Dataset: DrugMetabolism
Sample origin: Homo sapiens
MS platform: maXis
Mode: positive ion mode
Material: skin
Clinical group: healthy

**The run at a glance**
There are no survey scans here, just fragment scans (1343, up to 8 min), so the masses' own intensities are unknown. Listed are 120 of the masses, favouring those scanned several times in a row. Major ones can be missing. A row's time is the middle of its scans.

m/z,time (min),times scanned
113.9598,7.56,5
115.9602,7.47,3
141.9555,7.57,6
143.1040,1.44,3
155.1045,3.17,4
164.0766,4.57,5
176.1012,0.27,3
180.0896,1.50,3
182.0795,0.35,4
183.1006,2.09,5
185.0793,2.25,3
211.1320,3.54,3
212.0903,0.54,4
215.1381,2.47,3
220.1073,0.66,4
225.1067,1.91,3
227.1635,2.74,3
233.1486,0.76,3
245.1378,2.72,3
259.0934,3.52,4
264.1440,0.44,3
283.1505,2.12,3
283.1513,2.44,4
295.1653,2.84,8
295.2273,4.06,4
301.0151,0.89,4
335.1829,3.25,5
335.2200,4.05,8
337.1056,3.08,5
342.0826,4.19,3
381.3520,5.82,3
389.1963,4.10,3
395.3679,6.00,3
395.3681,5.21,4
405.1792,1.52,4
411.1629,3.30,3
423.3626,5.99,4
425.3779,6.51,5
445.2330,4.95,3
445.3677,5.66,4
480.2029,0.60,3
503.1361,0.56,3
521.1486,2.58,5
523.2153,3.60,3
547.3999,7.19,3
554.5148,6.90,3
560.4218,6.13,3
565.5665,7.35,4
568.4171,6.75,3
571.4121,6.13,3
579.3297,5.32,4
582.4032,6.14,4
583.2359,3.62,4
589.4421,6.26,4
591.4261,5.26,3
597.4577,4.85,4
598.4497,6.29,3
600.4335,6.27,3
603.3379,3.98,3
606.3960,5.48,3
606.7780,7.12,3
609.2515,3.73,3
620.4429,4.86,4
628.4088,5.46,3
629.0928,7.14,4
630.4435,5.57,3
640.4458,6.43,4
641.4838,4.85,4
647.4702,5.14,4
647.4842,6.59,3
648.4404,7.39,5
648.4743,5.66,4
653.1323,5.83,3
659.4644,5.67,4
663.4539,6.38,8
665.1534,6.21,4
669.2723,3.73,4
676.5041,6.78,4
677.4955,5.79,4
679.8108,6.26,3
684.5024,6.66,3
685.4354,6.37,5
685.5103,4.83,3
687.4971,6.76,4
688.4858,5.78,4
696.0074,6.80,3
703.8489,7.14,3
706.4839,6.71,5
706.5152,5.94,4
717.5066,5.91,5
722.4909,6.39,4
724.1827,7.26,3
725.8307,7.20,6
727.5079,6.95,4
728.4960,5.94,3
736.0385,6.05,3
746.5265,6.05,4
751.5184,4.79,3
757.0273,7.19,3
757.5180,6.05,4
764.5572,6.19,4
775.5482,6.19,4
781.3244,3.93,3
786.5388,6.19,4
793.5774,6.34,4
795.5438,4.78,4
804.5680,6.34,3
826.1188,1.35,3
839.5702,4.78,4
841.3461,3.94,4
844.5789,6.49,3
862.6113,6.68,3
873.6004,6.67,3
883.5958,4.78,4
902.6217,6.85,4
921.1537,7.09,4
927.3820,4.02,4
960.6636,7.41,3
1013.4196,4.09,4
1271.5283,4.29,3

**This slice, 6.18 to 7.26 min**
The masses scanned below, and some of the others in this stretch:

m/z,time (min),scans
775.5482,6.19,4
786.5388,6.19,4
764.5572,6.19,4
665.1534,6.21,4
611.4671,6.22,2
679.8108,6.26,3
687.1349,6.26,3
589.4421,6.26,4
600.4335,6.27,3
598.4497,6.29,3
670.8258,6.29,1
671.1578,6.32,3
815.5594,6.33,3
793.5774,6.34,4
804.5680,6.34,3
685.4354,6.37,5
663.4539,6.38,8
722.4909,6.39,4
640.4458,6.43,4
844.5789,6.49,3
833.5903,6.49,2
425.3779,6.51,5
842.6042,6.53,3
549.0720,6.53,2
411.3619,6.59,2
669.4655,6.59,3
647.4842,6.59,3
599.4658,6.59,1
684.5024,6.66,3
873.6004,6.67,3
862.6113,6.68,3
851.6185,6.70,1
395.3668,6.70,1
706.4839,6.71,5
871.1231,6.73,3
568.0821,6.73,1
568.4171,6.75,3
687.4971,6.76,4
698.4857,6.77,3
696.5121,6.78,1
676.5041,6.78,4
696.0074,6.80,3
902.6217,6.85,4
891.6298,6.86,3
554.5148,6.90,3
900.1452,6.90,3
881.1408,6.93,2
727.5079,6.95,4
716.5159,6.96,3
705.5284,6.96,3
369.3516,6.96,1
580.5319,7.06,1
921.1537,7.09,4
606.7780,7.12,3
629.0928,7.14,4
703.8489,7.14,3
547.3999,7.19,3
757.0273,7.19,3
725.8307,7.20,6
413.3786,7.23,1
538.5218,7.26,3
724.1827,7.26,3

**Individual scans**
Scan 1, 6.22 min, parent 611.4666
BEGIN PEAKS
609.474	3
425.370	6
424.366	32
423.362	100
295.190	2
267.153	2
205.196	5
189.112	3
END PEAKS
C39H63O5+; most likely C39H62O5 as [M+H]+. No structure assigned. Estimated probability 0.71. Likely class: Prenol lipids.

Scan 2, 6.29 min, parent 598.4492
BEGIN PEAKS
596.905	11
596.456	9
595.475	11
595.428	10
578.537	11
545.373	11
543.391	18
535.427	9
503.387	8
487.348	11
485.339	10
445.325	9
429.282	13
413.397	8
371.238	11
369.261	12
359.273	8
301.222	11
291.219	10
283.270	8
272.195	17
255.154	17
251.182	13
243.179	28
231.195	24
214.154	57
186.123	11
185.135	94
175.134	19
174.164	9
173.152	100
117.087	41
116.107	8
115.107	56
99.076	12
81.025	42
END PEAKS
Ion formula probably C30H64NO10+. A better scan would help confirm this. Much of the strong signal is not assigned to this ion.

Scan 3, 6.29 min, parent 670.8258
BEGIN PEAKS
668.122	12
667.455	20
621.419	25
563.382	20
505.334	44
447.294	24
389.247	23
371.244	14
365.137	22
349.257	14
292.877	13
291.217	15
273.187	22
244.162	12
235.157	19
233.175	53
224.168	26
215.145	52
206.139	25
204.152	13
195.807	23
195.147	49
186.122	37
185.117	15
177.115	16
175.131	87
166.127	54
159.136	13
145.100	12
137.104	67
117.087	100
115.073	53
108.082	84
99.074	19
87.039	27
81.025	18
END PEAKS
Small ions: 108.082 C7H10N+.

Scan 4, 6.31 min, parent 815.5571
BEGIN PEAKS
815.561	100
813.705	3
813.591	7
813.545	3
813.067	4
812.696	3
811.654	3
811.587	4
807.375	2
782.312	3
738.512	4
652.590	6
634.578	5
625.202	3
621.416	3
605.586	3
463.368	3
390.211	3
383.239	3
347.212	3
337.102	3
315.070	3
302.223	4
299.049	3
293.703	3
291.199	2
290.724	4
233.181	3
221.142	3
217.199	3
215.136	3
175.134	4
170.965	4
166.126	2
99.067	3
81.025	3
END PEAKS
The ion is C46H81NaO8P+. This ion alone may not settle the call.

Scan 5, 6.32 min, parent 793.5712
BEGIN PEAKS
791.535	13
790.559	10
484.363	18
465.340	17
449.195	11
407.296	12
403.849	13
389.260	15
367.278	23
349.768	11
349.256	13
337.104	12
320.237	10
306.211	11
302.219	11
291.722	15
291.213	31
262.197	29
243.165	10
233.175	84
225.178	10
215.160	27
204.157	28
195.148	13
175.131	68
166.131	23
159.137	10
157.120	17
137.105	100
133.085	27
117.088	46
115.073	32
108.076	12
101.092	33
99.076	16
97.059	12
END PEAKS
The ion is C44H83NaO8P+. This ion alone may not settle the call.

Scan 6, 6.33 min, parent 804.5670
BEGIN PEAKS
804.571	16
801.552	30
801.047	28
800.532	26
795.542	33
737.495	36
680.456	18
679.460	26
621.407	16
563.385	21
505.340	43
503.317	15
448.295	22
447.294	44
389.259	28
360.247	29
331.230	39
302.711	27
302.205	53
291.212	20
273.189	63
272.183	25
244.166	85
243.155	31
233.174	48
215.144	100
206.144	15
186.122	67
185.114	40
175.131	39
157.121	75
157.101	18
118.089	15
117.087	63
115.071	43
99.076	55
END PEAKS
Ion formula probably C45H79N3O7P+. This ion alone may not settle the call. Estimated probability 0.58.

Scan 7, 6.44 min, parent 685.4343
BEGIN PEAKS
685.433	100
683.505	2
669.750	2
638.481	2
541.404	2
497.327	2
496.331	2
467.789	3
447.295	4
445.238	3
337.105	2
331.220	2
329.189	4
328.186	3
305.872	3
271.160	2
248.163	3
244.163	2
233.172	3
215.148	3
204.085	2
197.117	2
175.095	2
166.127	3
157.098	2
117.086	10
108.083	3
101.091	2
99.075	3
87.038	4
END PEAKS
The ion is C42H63NaO4P+. This ion alone may not settle the call.

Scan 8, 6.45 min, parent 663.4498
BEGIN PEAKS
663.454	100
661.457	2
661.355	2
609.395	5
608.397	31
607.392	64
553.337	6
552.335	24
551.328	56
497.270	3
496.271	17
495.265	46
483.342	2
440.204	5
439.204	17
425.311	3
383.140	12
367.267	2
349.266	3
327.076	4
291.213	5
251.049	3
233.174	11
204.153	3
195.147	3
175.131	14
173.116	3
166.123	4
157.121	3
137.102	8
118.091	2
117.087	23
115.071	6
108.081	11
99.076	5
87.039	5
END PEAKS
[M+H]+ of C42H63O4P. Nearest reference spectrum Tris(2,4-di-tert-butylphenyl)phosphate, CC(C)(C)c1cc(C(C)(C)C)ccc1OP(=O)(Oc1ccc(C(C)(C)C)cc1C(C)(C)C)Oc1ccc(C(C)(C)C)cc1C(C)(C)C; the fit is partial, so an isomer is as likely. Class: Organic acids and derivatives > Organic phosphoric acids and derivatives.

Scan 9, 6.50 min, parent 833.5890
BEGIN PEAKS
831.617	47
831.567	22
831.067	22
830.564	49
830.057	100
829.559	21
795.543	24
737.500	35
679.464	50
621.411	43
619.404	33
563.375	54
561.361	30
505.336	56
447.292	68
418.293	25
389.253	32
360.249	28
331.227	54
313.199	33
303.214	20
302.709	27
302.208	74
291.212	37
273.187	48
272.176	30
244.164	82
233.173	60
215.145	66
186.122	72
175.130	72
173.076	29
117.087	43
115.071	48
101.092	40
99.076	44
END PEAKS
Ion formula probably C48H83NO8P+. What was isolated is the M+1 isotope of that ion.

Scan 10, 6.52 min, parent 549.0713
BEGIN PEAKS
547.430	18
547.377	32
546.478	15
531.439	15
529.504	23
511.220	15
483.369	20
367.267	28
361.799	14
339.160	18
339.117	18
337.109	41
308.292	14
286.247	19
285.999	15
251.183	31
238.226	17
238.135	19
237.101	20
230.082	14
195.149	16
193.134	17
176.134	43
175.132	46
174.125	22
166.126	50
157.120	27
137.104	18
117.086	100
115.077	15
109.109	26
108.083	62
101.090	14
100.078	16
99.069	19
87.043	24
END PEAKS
Small ions: 115.077 C6H11O2+, 87.043 C4H7O2+.

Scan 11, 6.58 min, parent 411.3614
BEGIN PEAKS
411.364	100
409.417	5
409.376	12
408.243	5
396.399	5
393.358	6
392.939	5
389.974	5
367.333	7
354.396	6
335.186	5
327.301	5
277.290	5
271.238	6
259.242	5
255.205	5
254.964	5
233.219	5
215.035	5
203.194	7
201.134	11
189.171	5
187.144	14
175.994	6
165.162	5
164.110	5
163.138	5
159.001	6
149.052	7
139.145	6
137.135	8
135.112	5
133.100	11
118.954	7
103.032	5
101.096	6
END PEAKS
Ion formula probably C29H47O+. A better scan would help confirm this.

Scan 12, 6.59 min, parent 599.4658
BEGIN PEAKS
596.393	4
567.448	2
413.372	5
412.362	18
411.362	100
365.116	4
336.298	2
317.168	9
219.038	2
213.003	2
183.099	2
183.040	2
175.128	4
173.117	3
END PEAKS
C38H63O5+; most likely C38H62O5 as [M+H]+. No structure assigned. A better scan would help confirm this. Estimated probability 0.72.
Structure candidates for C38H62O5 [M+H]+, most likely first:
- CCC(CCC(C)C1CCC2C3C(=O)C=C4CC(OC(=O)CCCCCCCC(=O)O)CCC4(C)C3CCC12C)C(C)C (in silico) (0.13)
- none of these (0.87)

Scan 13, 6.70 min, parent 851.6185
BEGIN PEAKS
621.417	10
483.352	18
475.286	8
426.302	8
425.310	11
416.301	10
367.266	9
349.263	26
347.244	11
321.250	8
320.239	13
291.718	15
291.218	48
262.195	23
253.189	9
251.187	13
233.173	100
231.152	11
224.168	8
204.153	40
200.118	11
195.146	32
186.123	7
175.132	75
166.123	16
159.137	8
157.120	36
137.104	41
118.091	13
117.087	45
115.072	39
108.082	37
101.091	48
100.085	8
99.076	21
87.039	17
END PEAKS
Small ions: 166.123 C10H16NO+, 108.082 C7H10N+, 100.085 C4H10N3+.

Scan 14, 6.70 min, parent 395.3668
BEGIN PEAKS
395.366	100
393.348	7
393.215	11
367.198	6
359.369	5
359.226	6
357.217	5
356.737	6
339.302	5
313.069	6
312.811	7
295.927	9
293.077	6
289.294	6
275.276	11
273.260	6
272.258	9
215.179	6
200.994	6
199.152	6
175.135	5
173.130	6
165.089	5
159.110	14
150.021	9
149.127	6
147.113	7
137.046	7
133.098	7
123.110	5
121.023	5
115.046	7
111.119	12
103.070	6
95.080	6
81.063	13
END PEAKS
Mass differences fit C4H8 to 339.302. Ion formula probably C29H47+. A better scan would help confirm this.

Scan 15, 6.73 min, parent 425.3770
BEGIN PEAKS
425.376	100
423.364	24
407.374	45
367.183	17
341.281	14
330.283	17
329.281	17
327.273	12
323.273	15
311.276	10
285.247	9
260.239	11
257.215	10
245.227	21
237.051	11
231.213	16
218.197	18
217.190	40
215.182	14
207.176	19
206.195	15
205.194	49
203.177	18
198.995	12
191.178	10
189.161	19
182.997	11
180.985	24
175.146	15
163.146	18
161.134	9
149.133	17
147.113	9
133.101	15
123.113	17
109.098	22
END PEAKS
Ion formula probably C30H49O+.

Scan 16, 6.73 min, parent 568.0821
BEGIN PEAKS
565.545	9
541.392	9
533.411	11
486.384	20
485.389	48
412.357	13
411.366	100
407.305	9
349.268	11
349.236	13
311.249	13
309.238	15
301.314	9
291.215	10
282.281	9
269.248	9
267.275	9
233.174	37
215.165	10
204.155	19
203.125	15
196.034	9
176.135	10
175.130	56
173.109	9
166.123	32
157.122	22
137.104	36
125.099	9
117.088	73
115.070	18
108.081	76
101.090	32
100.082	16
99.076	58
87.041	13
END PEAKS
Small ions: 108.081 C7H10N+.

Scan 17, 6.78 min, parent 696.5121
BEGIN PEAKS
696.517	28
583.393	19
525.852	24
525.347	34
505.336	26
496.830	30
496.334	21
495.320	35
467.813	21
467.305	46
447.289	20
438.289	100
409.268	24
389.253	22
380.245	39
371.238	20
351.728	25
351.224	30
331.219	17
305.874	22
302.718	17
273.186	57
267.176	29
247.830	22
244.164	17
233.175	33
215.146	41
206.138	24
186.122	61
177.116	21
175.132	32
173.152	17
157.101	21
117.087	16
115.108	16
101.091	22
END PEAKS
Small ions: 157.101 C12H13+.

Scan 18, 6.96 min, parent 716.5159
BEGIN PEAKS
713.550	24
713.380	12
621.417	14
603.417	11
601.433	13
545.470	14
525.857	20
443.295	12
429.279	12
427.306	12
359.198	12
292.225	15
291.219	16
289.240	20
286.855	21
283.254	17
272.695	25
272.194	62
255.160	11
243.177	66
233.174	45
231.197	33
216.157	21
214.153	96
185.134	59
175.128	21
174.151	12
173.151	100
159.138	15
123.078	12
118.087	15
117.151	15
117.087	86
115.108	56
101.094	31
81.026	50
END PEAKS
Ion formula probably C35H74NO13+. This spectrum alone may not be enough to confirm it.

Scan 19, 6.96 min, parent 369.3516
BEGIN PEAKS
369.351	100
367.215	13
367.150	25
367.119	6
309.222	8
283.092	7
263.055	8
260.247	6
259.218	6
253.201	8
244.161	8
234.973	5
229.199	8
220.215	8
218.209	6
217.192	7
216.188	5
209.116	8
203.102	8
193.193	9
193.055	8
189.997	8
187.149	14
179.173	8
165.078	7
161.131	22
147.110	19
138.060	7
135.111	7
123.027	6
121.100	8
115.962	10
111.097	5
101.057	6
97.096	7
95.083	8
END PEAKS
The ion is C27H45+. A better scan would help confirm this.

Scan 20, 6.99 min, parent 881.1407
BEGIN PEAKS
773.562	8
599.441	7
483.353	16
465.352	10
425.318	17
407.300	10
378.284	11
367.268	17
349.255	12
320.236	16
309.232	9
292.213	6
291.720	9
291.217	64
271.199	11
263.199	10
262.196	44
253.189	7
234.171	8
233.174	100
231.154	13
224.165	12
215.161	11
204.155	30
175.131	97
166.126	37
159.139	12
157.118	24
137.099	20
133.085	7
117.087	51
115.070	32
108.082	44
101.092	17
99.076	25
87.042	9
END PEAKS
Small ions: 159.139 C9H19O2+, 108.082 C7H10N+, 87.042 C4H7O2+.

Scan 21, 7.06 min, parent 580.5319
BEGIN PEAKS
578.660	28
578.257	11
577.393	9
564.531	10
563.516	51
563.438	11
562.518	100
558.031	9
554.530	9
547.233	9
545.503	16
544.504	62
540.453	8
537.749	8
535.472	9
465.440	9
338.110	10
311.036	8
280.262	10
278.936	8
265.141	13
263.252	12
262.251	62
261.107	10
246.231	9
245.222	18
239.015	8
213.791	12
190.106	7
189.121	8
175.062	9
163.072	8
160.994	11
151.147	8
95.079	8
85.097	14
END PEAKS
Mass differences fit H2O to 562.518. Ion formula probably C36H70NO4+. Estimated probability 0.77.

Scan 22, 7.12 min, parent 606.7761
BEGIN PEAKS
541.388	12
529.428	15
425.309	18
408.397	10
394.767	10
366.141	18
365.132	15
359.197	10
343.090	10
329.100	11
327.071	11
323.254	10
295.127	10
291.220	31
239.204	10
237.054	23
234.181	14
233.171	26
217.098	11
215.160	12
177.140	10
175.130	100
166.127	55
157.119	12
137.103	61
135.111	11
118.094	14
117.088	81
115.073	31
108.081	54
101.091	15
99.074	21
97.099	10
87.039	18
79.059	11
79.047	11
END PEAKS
Small ions: 135.111 C5H15N2O2+, 108.081 C7H10N+.

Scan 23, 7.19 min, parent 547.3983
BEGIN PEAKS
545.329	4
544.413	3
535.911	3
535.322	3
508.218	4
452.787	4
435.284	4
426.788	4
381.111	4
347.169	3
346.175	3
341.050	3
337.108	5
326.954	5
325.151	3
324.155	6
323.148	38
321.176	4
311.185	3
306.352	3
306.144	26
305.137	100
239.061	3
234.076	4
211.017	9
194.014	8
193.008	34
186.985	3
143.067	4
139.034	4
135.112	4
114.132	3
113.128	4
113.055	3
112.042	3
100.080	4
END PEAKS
Tentatively Tris(2-ethylhexyl)trimellitate, CCCCC(CC)COC(=O)c1ccc(C(=O)OCC(CC)CCCC)c(C(=O)OCC(CC)CCCC)c1 or a related isomer (C33H54O6, [M+H]+). A better scan would help confirm this. Estimated probability 0.50.
Structure candidates for C33H54O6 [M+H]+, most likely first:
- Tris(2-ethylhexyl)trimellitate, CCCCC(CC)COC(=O)c1ccc(C(=O)OCC(CC)CCCC)c(C(=O)OCC(CC)CCCC)c1 (0.37)
- trioctyl benzene-1,2,4-tricarboxylate, CCCCCCCCOC(=O)c1ccc(C(=O)OCCCCCCCC)c(C(=O)OCCCCCCCC)c1 (0.19)
- trioctan-2-yl benzene-1,2,4-tricarboxylate, CCCCCCC(C)OC(=O)c1ccc(C(=O)OC(C)CCCCCC)c(C(=O)OC(C)CCCCCC)c1 (0.04)
- tris(2-methylheptyl) benzene-1,2,4-tricarboxylate, CCCCCC(C)COC(=O)c1ccc(C(=O)OCC(C)CCCCC)c(C(=O)OCC(C)CCCCC)c1 (0.03)
- none of these (0.37)

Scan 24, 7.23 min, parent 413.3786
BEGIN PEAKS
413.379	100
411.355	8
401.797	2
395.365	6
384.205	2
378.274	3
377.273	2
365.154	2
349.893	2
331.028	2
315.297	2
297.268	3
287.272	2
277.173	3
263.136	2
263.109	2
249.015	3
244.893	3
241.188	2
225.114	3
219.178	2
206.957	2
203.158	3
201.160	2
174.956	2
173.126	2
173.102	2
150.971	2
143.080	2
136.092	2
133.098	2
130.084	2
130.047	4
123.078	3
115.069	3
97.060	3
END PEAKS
Mass differences fit H2O to 395.365. Ion formula probably C29H49O+. A better scan would help confirm this.

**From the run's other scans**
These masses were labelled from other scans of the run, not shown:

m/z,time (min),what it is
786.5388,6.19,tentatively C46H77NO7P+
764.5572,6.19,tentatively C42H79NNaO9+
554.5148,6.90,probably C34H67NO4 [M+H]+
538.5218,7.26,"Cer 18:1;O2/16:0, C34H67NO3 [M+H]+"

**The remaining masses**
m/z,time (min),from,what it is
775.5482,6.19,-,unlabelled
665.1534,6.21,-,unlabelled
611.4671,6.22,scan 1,probably C39H62O5 [M+H]+
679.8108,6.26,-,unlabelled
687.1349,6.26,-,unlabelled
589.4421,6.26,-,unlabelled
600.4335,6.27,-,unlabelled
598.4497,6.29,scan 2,tentatively C30H64NO10+ (the spectrum may be mixed)
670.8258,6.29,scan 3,unlabelled
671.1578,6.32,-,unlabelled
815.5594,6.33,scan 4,probably C46H81NaO8P+
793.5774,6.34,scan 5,probably C44H83NaO8P+
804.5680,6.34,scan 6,tentatively C45H79N3O7P+
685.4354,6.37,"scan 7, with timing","probably [M+Na]+ of the molecule that gives 663.4539 (tentatively Tris(2,4-di-tert-butylphenyl)phosphate or an isomer), usually a lab contaminant"
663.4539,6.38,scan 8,"tentatively Tris(2,4-di-tert-butylphenyl)phosphate or an isomer, C42H63O4P [M+H]+, usually a lab contaminant"
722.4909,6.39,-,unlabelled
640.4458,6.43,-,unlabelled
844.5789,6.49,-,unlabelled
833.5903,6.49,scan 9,perhaps an isotope peak of C48H83NO8P+
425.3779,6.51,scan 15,tentatively C30H49O+
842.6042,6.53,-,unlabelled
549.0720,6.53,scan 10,unlabelled
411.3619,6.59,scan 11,tentatively C29H47O+
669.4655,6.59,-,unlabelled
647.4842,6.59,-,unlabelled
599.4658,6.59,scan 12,probably C38H62O5 [M+H]+
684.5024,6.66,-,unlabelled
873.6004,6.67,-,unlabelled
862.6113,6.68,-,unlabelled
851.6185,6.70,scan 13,unlabelled
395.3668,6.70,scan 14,tentatively C29H47+
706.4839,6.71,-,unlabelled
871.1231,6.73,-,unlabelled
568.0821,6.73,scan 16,unlabelled
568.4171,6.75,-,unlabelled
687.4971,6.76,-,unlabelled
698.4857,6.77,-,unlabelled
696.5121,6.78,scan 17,unlabelled
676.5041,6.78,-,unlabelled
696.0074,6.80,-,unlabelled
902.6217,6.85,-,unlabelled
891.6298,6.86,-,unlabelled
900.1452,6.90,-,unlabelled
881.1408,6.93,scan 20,unlabelled
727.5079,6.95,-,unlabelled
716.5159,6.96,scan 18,tentatively C35H74NO13+
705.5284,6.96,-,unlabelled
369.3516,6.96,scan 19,probably C27H45+
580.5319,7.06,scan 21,tentatively C36H70NO4+
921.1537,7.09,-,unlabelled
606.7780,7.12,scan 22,unlabelled
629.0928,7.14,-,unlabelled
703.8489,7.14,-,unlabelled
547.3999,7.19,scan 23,"tentatively Tris(2-ethylhexyl)trimellitate or an isomer, C33H54O6 [M+H]+, usually a lab contaminant"
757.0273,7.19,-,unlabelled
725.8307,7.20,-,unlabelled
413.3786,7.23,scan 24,tentatively C29H49O+
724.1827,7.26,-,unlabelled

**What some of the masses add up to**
- At 6.38 min, 2 masses probably come from one molecule, tentatively Tris(2,4-di-tert-butylphenyl)phosphate or an isomer (C42H63O4P), usually a lab contaminant: 663.4539 [M+H]+ and 685.4354 [M+Na]+.